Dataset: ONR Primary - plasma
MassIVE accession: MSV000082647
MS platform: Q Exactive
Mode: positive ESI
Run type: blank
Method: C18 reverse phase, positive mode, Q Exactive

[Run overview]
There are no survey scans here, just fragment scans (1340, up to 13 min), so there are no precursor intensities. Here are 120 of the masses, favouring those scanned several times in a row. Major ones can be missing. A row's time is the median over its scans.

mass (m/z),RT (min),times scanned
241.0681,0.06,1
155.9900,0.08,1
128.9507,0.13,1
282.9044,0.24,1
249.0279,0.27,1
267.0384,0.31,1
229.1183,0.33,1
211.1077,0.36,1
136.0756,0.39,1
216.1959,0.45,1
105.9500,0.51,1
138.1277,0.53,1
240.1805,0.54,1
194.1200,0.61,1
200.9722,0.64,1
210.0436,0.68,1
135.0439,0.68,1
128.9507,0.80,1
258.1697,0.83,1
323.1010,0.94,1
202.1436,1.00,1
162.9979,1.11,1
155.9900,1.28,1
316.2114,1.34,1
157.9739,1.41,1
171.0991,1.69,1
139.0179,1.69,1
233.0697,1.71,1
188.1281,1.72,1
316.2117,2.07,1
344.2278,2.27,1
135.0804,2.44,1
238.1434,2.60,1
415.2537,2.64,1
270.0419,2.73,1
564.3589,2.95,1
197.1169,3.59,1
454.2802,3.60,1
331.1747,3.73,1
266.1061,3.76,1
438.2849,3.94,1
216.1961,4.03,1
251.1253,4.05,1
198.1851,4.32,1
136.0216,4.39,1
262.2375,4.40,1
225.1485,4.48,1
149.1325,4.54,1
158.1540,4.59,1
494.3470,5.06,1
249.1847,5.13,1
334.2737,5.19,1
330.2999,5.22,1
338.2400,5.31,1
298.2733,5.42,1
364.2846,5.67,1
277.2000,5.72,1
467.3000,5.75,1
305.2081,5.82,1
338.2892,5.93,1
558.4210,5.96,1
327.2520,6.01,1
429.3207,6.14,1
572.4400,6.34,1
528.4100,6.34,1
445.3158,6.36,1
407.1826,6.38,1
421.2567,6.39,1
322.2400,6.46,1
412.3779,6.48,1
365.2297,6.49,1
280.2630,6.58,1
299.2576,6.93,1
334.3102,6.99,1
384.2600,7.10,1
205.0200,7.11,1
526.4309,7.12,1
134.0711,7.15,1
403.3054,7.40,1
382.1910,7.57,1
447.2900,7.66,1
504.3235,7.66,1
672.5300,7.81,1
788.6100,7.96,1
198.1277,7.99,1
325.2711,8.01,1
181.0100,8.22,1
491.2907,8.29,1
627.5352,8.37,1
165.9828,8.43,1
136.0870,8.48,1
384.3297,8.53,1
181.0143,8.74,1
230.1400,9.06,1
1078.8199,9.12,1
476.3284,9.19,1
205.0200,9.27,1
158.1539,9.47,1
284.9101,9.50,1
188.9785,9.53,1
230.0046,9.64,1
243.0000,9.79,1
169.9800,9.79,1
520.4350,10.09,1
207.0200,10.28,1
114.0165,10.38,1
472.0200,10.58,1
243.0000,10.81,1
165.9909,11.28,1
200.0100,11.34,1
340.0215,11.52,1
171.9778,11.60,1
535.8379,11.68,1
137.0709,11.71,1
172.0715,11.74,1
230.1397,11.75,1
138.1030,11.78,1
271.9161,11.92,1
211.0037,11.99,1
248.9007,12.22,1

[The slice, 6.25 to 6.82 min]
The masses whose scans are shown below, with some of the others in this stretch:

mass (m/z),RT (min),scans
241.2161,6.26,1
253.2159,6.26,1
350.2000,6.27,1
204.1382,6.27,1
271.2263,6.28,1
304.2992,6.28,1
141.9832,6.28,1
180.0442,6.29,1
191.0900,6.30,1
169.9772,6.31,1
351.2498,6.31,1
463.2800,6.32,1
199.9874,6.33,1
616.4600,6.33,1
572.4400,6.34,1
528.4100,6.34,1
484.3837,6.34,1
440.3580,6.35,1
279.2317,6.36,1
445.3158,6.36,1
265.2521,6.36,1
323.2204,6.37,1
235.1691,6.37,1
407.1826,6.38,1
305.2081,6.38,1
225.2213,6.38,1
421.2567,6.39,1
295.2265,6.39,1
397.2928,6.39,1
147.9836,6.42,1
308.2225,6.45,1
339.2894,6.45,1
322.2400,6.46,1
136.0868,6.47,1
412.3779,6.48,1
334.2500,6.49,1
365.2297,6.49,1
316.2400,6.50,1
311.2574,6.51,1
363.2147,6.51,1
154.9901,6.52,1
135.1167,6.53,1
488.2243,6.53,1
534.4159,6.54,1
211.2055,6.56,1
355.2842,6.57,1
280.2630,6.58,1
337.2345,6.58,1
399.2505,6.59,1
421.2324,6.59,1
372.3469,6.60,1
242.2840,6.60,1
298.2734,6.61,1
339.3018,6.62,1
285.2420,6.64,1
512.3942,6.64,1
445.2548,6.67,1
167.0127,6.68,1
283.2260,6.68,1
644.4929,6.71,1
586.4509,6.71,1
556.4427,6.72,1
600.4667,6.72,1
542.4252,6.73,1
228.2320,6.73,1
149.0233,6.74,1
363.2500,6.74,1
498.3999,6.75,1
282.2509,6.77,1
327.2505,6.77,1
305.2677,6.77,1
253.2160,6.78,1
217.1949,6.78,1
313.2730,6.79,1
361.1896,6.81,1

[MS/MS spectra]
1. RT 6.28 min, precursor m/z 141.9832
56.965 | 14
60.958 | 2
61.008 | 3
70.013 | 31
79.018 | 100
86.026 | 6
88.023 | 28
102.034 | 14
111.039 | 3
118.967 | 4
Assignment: Small ions: 79.018 C5H3O+.

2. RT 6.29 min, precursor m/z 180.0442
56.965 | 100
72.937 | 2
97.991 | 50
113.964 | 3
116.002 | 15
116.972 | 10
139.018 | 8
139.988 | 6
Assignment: Likely calcium adduct ion: CaC6H10N3O+.

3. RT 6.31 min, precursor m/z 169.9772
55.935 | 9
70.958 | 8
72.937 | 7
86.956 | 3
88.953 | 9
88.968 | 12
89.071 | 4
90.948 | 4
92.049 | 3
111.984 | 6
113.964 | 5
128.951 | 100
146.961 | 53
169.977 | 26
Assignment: Likely inorganic or metal-containing ion.

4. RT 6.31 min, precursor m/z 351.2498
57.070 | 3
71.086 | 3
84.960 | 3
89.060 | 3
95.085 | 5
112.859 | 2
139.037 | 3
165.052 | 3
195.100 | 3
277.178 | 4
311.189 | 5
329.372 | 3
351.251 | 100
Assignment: Likely formula C19H36O4 ([M+Na]+, ion C19H36NaO4+). This scan alone may not settle the call.
Peaks:
57.070 = C4H9+
71.086 = C5H11+
95.085 = C7H11+
139.037 = C5H8NaO3+
165.052 = C7H10NaO3+
195.100 = C9H16NaO3+
277.178 = C15H26NaO3+
351.251 = C19H36NaO4+ (precursor)

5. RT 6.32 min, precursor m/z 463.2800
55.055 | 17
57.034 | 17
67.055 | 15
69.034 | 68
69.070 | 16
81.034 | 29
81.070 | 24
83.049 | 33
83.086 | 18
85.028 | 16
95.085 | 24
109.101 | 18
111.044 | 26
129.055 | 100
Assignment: Small ions: 129.055 C6H9O3+, 111.044 C6H7O2+, 109.101 C8H13+, 95.085 C7H11+, 85.028 C4H5O2+, 83.086 C6H11+, 83.049 C5H7O+, 81.070 C6H9+, 81.034 C5H5O+, 69.070 C5H9+, 69.034 C4H5O+, 67.055 C5H7+, 57.034 C3H5O+, 55.055 C4H7+. Candidate ion formulas, none certain: C25H39N2O6+ 0.46; C23H44O7P+ 0.10.

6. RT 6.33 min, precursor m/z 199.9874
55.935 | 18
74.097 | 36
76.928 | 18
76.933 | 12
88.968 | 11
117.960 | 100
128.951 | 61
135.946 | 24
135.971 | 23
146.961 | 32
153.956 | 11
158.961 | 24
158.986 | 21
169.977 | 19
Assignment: Likely inorganic or metal-containing ion.

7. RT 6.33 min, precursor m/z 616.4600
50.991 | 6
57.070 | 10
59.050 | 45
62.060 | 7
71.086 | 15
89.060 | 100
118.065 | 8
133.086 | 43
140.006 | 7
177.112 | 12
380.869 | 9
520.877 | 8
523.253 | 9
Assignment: Likely formula C30H62O11 ([M+NH4]+, ion C30H66NO11+).
Peaks:
57.070 = C4H9+
59.050 = C3H7O+
71.086 = C5H11+
89.060 = C4H9O2+
133.086 = C6H13O3+
177.112 = C8H17O4+

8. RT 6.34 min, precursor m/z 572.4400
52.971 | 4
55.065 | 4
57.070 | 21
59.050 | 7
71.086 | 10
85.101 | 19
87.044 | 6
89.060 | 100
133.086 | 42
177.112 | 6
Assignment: Likely formula C28H58O10 ([M+NH4]+, ion C28H62NO10+). Likely class: Organooxygen compounds.
Peaks:
57.070 = C4H9+
59.050 = C3H7O+
71.086 = C5H11+
85.101 = C6H13+
87.044 = C4H7O2+
89.060 = C4H9O2+
133.086 = C6H13O3+
177.112 = C8H17O4+
Structure candidates for C28H58O10 [M+NH4]+, most likely first:
0.53 CCCCCCCCCCOCCOCCOCCOCCOCCOCCOCCOCCOCCO
0.04 CC(C)CCCCCCCOCCOCCOCCOCCOCCOCCOCCOCCOCCO
0.43 something else

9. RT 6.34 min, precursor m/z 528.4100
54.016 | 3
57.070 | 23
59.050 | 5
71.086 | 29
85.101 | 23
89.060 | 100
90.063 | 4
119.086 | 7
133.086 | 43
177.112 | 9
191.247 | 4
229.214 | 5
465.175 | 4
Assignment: [M+NH4]+ of C26H54O9; a weak lead is CCCCCCCCCCOCCOCCOCCOCCOCCOCCOCCOCCO or something close to it. Likely class: Organooxygen compounds.
Peaks:
57.070 = C4H9+
59.050 = C3H7O+
71.086 = C5H11+
85.101 = C6H13+
89.060 = C4H9O2+
119.086 = C9H11+
133.086 = C6H13O3+
177.112 = C8H17O4+

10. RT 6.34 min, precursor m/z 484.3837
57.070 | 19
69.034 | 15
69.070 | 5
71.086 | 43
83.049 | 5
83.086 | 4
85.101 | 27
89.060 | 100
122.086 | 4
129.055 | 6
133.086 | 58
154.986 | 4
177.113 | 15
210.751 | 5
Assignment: [M+NH4]+ of C24H50O8; a weak lead is CCCCCCCCCCOCCOCCOCCOCCOCCOCCOCCO or something close to it.
Peaks:
57.070 = C4H9+
69.034 = C4H5O+
69.070 = C5H9+
71.086 = C5H11+
83.049 = C5H7O+
83.086 = C6H11+
85.101 = C6H13+
89.060 = C4H9O2+
129.055 = C6H9O3+
133.086 = C6H13O3+
177.113 = C8H17O4+

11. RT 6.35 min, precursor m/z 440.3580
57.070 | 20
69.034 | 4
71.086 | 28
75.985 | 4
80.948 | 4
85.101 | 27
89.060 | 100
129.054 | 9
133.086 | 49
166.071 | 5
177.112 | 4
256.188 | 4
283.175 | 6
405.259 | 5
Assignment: [M+NH4]+ of C22H46O7; a weak lead is CCCCCCCCCCOCCOCCOCCOCCOCCOCCO or something close to it. Likely class: Organooxygen compounds.
Peaks:
57.070 = C4H9+
69.034 = C4H5O+
71.086 = C5H11+
85.101 = C6H13+
89.060 = C4H9O2+
129.054 = C6H9O3+
133.086 = C6H13O3+
166.071 = C5H12NO5+
177.112 = C8H17O4+
283.175 = C12H27O7+

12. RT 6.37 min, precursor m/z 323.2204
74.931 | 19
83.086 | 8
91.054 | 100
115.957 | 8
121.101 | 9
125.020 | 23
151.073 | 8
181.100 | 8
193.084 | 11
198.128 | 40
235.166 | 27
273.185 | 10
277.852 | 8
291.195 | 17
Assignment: Neutral losses: CH4O to 291.195. Small ions: 121.101 C9H13+, 91.054 C7H7+, 83.086 C6H11+.

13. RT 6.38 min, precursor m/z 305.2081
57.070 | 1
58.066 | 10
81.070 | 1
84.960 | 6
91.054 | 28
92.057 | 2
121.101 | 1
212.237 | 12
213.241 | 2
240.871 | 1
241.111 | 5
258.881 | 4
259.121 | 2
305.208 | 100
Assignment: Composition C17H30NaO3+; not identified further. This ion alone may not settle the call.

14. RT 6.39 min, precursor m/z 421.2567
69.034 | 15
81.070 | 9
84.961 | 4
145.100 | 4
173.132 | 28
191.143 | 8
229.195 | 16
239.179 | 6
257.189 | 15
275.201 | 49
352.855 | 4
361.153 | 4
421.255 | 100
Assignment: Small ions: 173.132 C13H17+, 81.070 C6H9+, 69.034 C4H5O+. Candidate ion formulas, none certain: C24H37O6+ 0.29.

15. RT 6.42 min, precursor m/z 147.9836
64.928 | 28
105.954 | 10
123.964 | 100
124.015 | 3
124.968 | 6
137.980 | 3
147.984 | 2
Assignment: Likely inorganic or metal-containing ion.

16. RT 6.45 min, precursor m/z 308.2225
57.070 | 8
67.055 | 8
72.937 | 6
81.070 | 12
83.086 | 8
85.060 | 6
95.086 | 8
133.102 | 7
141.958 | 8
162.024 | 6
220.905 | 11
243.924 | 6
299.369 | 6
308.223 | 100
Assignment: Best ion formula, uncertain: C18H30NO3+.
Peaks:
57.070 = C4H9+
67.055 = C5H7+
81.070 = C6H9+
83.086 = C6H11+
95.086 = C7H11+
133.102 = C10H13+
308.223 = C18H30NO3+ (precursor)

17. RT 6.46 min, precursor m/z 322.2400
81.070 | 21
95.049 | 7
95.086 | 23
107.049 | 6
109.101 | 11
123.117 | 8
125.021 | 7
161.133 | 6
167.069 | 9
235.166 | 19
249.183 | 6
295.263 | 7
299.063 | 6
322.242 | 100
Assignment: Small ions: 161.133 C12H17+, 109.101 C8H13+, 107.049 C7H7O+, 95.086 C7H11+, 81.070 C6H9+.

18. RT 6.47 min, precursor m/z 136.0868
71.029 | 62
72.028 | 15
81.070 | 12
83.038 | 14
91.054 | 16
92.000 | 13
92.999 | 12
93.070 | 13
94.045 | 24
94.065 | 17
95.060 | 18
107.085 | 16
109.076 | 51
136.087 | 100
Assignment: Composition C7H10N3+; not identified further.

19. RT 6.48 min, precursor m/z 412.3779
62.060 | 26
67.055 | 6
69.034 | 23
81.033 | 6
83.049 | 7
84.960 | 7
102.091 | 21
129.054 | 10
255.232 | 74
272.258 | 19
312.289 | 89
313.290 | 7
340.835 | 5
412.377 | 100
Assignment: Likely formula C25H49NO3 ([M+H]+, ion C25H50NO3+). Likely class: Fatty Acyls.
Peaks:
62.060 = C2H8NO+
67.055 = C5H7+
69.034 = C4H5O+
81.033 = C5H5O+
83.049 = C5H7O+
102.091 = C5H12NO+
129.054 = C6H9O3+
255.232 = C16H31O2+
272.258 = C16H34NO2+
312.289 = C19H38NO2+
412.377 = C25H50NO3+ (precursor)
Structure candidates for C25H49NO3 [M+H]+, most likely first:
0.20 CCCCCCCCCCCCCC(=O)OCCN1C(C)(C)CC(O)CC1(C)C (in silico)
0.80 something else

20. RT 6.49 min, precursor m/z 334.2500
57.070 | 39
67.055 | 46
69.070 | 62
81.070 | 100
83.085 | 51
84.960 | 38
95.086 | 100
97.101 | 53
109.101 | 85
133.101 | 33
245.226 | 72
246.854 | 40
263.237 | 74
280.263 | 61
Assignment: Small ions: 133.101 C10H13+, 109.101 C8H13+, 97.101 C7H13+, 95.086 C7H11+, 83.085 C6H11+, 81.070 C6H9+, 69.070 C5H9+, 67.055 C5H7+, 57.070 C4H9+.

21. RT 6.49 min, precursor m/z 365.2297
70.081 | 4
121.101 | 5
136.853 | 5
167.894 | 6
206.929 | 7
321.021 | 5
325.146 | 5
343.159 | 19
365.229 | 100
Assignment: Best ion formula, uncertain: C19H34NaO5+. This ion alone may not settle the call.

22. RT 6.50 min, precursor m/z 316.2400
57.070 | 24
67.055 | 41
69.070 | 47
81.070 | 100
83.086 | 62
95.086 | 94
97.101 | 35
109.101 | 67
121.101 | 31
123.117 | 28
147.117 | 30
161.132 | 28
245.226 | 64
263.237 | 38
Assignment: Small ions: 161.132 C12H17+, 147.117 C11H15+, 123.117 C9H15+, 121.101 C9H13+, 109.101 C8H13+, 97.101 C7H13+, 95.086 C7H11+, 83.086 C6H11+, 81.070 C6H9+, 69.070 C5H9+, 67.055 C5H7+, 57.070 C4H9+.

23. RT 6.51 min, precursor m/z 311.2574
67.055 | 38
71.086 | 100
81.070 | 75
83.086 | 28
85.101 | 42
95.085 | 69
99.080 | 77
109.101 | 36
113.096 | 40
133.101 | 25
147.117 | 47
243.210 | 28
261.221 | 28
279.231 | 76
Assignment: Tentatively the lipid FA 18:2;O methyl ester (C19H34O3, [M+H]+).
Peaks:
67.055 = C5H7+
71.086 = C5H11+
81.070 = C6H9+
83.086 = C6H11+
85.101 = C6H13+
95.085 = C7H11+
99.080 = C6H11O+
109.101 = C8H13+
113.096 = C7H13O+
133.101 = C10H13+
147.117 = C11H15+
243.210 = C18H27+
261.221 = C18H29O+
279.231 = C18H31O2+

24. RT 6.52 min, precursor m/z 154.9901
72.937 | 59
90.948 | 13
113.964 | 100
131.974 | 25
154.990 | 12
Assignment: Likely inorganic or metal-containing ion.

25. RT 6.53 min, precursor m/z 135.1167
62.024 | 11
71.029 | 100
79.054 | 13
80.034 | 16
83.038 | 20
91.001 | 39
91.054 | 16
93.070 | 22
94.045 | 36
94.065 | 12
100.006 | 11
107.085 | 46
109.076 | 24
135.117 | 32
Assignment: Composition C10H15+; not identified further. Much of the strong signal is not assigned to this ion.

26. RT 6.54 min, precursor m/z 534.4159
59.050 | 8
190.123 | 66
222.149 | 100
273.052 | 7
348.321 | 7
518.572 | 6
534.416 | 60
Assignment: Candidate ion formulas, none certain: C32H56NO5+ 0.68. Assuming C32H56NO5+: fragment formulas: 222.149 C13H20NO2+, 190.123 C12H16NO+, 59.050 C3H7O+.

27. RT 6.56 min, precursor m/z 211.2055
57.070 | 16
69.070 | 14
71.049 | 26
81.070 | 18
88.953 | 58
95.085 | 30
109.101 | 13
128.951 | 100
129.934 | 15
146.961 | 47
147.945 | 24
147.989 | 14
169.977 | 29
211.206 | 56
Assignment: Composition C14H27O+; not identified further. This scan alone may not settle the call. Much of the strong signal is not assigned to this ion.

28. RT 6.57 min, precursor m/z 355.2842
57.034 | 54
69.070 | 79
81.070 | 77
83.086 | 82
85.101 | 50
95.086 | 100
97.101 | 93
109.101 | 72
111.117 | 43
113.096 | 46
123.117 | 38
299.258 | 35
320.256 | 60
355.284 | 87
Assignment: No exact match. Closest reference: MG 16:1 ([M+H-H2O]+ 311.2581), shifted by +44.0262 (+C2H4O). Ion formula C21H39O4+. The scaffold is a hypothesis.
Peaks:
57.034 = C3H5O+
69.070 = C5H9+
81.070 = C6H9+
83.086 = C6H11+
85.101 = C6H13+
95.086 = C7H11+
97.101 = C7H13+
109.101 = C8H13+
111.117 = C8H15+
113.096 = C7H13O+
123.117 = C9H15+
355.284 = C21H39O4+ (precursor)

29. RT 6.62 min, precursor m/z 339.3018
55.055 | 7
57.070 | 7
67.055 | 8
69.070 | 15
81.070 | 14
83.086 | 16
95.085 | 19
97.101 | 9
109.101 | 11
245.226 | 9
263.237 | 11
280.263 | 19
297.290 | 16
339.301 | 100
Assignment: Candidate ion formulas, none certain: C20H39N2O2+ 0.86. Assuming C20H39N2O2+: peaks explained: 297.290 C18H37N2O+, 280.263 C18H34NO+, 263.237 C18H31O+, 245.226 C18H29+, 109.101 C8H13+, 97.101 C7H13+, 95.085 C7H11+, 83.086 C6H11+, 81.070 C6H9+, 69.070 C5H9+, 67.055 C5H7+, 57.070 C4H9+, 55.055 C4H7+.

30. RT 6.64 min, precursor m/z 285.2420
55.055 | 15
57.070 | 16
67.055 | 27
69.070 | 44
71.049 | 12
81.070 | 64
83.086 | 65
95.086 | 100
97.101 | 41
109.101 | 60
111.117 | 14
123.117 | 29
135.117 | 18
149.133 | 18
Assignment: Composition C17H33O3+; not identified further.
Peaks:
55.055 = C4H7+
57.070 = C4H9+
67.055 = C5H7+
69.070 = C5H9+
71.049 = C4H7O+
81.070 = C6H9+
83.086 = C6H11+
95.086 = C7H11+
97.101 = C7H13+
109.101 = C8H13+
111.117 = C8H15+
123.117 = C9H15+
135.117 = C10H15+
149.133 = C11H17+

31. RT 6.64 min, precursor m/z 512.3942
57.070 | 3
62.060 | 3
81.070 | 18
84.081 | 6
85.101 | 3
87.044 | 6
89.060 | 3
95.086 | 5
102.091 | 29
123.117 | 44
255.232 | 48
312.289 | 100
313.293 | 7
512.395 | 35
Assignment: Likely formula C29H53NO6 ([M+H]+, ion C29H54NO6+).
Peaks:
81.070 = C6H9+
84.081 = C5H10N+
87.044 = C4H7O2+
95.086 = C7H11+
102.091 = C5H12NO+
123.117 = C9H15+
255.232 = C16H31O2+
312.289 = C19H38NO2+
512.395 = C29H54NO6+ (precursor)
Structure candidates for C29H53NO6 [M+H]+, most likely first:
0.17 CCCCCCCCCCCCCC(=O)OCCN1C(C)(C)CC(OC(=O)CCC(=O)O)CC1(C)C (in silico)
0.83 something else

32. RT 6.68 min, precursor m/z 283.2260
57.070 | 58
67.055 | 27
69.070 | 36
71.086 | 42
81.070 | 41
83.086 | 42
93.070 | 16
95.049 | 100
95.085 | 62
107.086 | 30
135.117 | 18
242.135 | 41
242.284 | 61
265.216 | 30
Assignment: Composition C17H31O3+; not identified further.
Peaks:
57.070 = C4H9+
67.055 = C5H7+
69.070 = C5H9+
71.086 = C5H11+
81.070 = C6H9+
83.086 = C6H11+
93.070 = C7H9+
95.049 = C6H7O+
95.085 = C7H11+
107.086 = C8H11+
135.117 = C10H15+
265.216 = C17H29O2+
Structure candidates for C17H30O3 [M+H]+, most likely first:
0.11 heptadecane-2,5,8-trione, CCCCCCCCCC(=O)CCC(=O)CCC(C)=O
0.89 something else

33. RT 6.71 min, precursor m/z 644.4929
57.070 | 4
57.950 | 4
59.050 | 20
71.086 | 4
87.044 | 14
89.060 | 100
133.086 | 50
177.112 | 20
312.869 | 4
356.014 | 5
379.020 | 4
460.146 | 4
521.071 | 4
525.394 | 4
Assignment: [M+NH4]+ of C32H66O11; a weak lead is CCCCCCCCCCCCOCCOCCOCCOCCOCCOCCOCCOCCOCCOCCO or something close to it.
Peaks:
57.070 = C4H9+
59.050 = C3H7O+
71.086 = C5H11+
87.044 = C4H7O2+
89.060 = C4H9O2+
133.086 = C6H13O3+
177.112 = C8H17O4+

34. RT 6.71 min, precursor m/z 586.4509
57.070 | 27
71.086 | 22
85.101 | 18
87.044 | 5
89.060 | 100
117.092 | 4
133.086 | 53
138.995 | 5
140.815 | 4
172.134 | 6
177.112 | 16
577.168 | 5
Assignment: [M+NH4]+ of C29H60O10; a weak lead is CCCCCCCCCCCOCCOCCOCCOCCOCCOCCOCCOCCOCCO or something close to it. Likely class: Organooxygen compounds.
Peaks:
57.070 = C4H9+
71.086 = C5H11+
85.101 = C6H13+
87.044 = C4H7O2+
89.060 = C4H9O2+
117.092 = C6H13O2+
133.086 = C6H13O3+
172.134 = C9H18NO2+
177.112 = C8H17O4+

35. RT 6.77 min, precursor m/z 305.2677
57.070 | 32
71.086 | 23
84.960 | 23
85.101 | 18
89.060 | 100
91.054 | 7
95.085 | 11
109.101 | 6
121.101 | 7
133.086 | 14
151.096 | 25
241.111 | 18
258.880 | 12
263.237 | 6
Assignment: [M+H]+ of C17H36O4; a weak lead is 2-[2-(2-undecoxyethoxy)ethoxy]ethanol, CCCCCCCCCCCOCCOCCOCCO or something close to it. Likely class: Organooxygen compounds.
Peaks:
57.070 = C4H9+
71.086 = C5H11+
85.101 = C6H13+
91.054 = C7H7+
95.085 = C7H11+
109.101 = C8H13+
121.101 = C9H13+
151.096 = C6H15O4+
Structure candidates for C17H36O4 [M+H]+, most likely first:
0.39 2-[2-(2-undecoxyethoxy)ethoxy]ethanol, CCCCCCCCCCCOCCOCCOCCO
0.04 2-[2-[2-(2-methyldecoxy)ethoxy]ethoxy]ethanol, CCCCCCCCC(C)COCCOCCOCCO
0.57 something else

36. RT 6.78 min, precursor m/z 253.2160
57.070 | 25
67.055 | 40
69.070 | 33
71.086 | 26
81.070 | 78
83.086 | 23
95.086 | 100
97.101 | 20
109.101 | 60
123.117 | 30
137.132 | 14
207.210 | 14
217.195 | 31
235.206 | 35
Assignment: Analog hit: 8-hydroxy-8-(3-octyloxiran-2-yl)octanoic acid | CCCCCCCCC1OC1C(O)CCCCCCC(=O)O | [M+H-2H2O]+ | delta -26.0157 | -C2H2. That gives C16H29O2+. The scaffold is a hypothesis.
Peaks:
57.070 = C4H9+
67.055 = C5H7+
69.070 = C5H9+
71.086 = C5H11+
81.070 = C6H9+
83.086 = C6H11+
95.086 = C7H11+
97.101 = C7H13+
109.101 = C8H13+
123.117 = C9H15+
137.132 = C10H17+
207.210 = C15H27+
217.195 = C16H25+
235.206 = C16H27O+

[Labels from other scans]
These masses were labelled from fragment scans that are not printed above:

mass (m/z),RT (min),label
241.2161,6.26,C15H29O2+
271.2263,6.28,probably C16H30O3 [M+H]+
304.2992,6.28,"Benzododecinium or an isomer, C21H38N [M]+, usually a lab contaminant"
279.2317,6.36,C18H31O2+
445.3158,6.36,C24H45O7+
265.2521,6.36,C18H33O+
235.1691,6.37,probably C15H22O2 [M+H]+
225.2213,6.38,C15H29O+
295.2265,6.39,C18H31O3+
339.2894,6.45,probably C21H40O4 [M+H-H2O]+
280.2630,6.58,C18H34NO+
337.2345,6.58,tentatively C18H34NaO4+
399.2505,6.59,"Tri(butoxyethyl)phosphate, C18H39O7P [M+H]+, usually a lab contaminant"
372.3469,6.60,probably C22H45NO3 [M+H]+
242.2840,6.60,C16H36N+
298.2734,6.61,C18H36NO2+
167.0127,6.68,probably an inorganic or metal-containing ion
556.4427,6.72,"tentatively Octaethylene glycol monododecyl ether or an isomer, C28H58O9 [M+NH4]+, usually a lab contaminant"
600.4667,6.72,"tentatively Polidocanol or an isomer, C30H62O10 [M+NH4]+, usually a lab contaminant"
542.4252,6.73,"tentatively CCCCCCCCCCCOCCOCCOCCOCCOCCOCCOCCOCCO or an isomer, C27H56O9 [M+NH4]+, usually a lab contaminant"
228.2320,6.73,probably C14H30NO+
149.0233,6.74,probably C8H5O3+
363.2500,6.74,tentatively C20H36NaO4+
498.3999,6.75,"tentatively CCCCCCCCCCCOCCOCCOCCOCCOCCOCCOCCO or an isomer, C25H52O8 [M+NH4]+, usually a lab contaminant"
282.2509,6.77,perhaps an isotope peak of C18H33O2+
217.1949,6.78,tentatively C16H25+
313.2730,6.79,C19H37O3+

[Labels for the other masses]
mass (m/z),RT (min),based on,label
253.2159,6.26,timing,probably [M+H-H2O]+ of the molecule that gives 271.2263 (C16H30O3)
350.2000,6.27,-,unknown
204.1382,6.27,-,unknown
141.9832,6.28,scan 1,unknown
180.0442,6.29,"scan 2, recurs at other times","probably a calcium adduct ion (perhaps background, or a peak's tail)"
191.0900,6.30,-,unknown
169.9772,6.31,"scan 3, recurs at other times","probably an inorganic or metal-containing ion (perhaps background, or a peak's tail)"
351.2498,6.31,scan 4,probably C19H36O4 [M+Na]+
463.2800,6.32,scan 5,unknown
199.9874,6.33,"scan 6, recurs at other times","probably an inorganic or metal-containing ion (perhaps background, or a peak's tail)"
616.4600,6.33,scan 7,probably C30H62O11 [M+NH4]+
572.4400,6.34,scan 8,probably C28H58O10 [M+NH4]+
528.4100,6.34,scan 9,"tentatively CCCCCCCCCCOCCOCCOCCOCCOCCOCCOCCOCCO or an isomer, C26H54O9 [M+NH4]+, usually a lab contaminant"
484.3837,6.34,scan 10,"tentatively CCCCCCCCCCOCCOCCOCCOCCOCCOCCOCCO or an isomer, C24H50O8 [M+NH4]+, usually a lab contaminant"
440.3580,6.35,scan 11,"tentatively CCCCCCCCCCOCCOCCOCCOCCOCCOCCO or an isomer, C22H46O7 [M+NH4]+, usually a lab contaminant"
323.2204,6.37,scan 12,unknown
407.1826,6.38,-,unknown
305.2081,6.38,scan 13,probably C17H30NaO3+
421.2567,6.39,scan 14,unknown
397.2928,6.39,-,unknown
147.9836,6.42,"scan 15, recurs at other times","probably an inorganic or metal-containing ion (perhaps background, or a peak's tail)"
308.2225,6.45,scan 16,tentatively C18H30NO3+
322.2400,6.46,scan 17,unknown
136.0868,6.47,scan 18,probably C7H10N3+
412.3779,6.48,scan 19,probably C25H49NO3 [M+H]+
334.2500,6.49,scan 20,unknown
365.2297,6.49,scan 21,tentatively C19H34NaO5+
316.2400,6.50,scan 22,unknown
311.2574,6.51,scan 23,"tentatively FA 18:2;O methyl ester, C19H34O3 [M+H]+"
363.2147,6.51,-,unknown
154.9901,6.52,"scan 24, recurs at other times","probably an inorganic or metal-containing ion (perhaps background, or a peak's tail)"
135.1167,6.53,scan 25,probably C10H15+ (the spectrum may be mixed)
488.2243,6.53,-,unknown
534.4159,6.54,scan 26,unknown
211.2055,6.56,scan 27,probably C14H27O+ (the spectrum may be mixed)
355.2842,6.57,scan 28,C21H39O4+
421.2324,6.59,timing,"probably [M+Na]+ of the molecule that gives 399.2505 (Tri(butoxyethyl)phosphate), usually a lab contaminant"
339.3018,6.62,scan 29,unknown
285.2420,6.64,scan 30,C17H33O3+
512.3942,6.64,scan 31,probably C29H53NO6 [M+H]+
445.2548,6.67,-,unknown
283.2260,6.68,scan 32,C17H31O3+
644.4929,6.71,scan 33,"tentatively CCCCCCCCCCCCOCCOCCOCCOCCOCCOCCOCCOCCOCCOCCO or an isomer, C32H66O11 [M+NH4]+, usually a lab contaminant"
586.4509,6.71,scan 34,"tentatively CCCCCCCCCCCOCCOCCOCCOCCOCCOCCOCCOCCOCCO or an isomer, C29H60O10 [M+NH4]+, usually a lab contaminant"
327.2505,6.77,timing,"probably [M+Na]+ of the molecule that gives 305.2677 (tentatively 2-[2-(2-undecoxyethoxy)ethoxy]ethanol or an isomer), usually a lab contaminant"
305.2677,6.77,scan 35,"tentatively 2-[2-(2-undecoxyethoxy)ethoxy]ethanol or an isomer, C17H36O4 [M+H]+, usually a lab contaminant"
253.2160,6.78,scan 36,C16H29O2+
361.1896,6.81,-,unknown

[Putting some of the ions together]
- At 6.28 min, 2 masses probably come from one molecule, C16H30O3: 271.2263 [M+H]+ and 253.2159 [M+H-H2O]+.
- At 6.59 min, 2 masses probably come from one molecule, Tri(butoxyethyl)phosphate (C18H39O7P), usually a lab contaminant: 399.2505 [M+H]+ and 421.2324 [M+Na]+.
- At 6.77 min, 2 masses probably come from one molecule, tentatively 2-[2-(2-undecoxyethoxy)ethoxy]ethanol or an isomer (C17H36O4), usually a lab contaminant: 305.2677 [M+H]+ and 327.2505 [M+Na]+.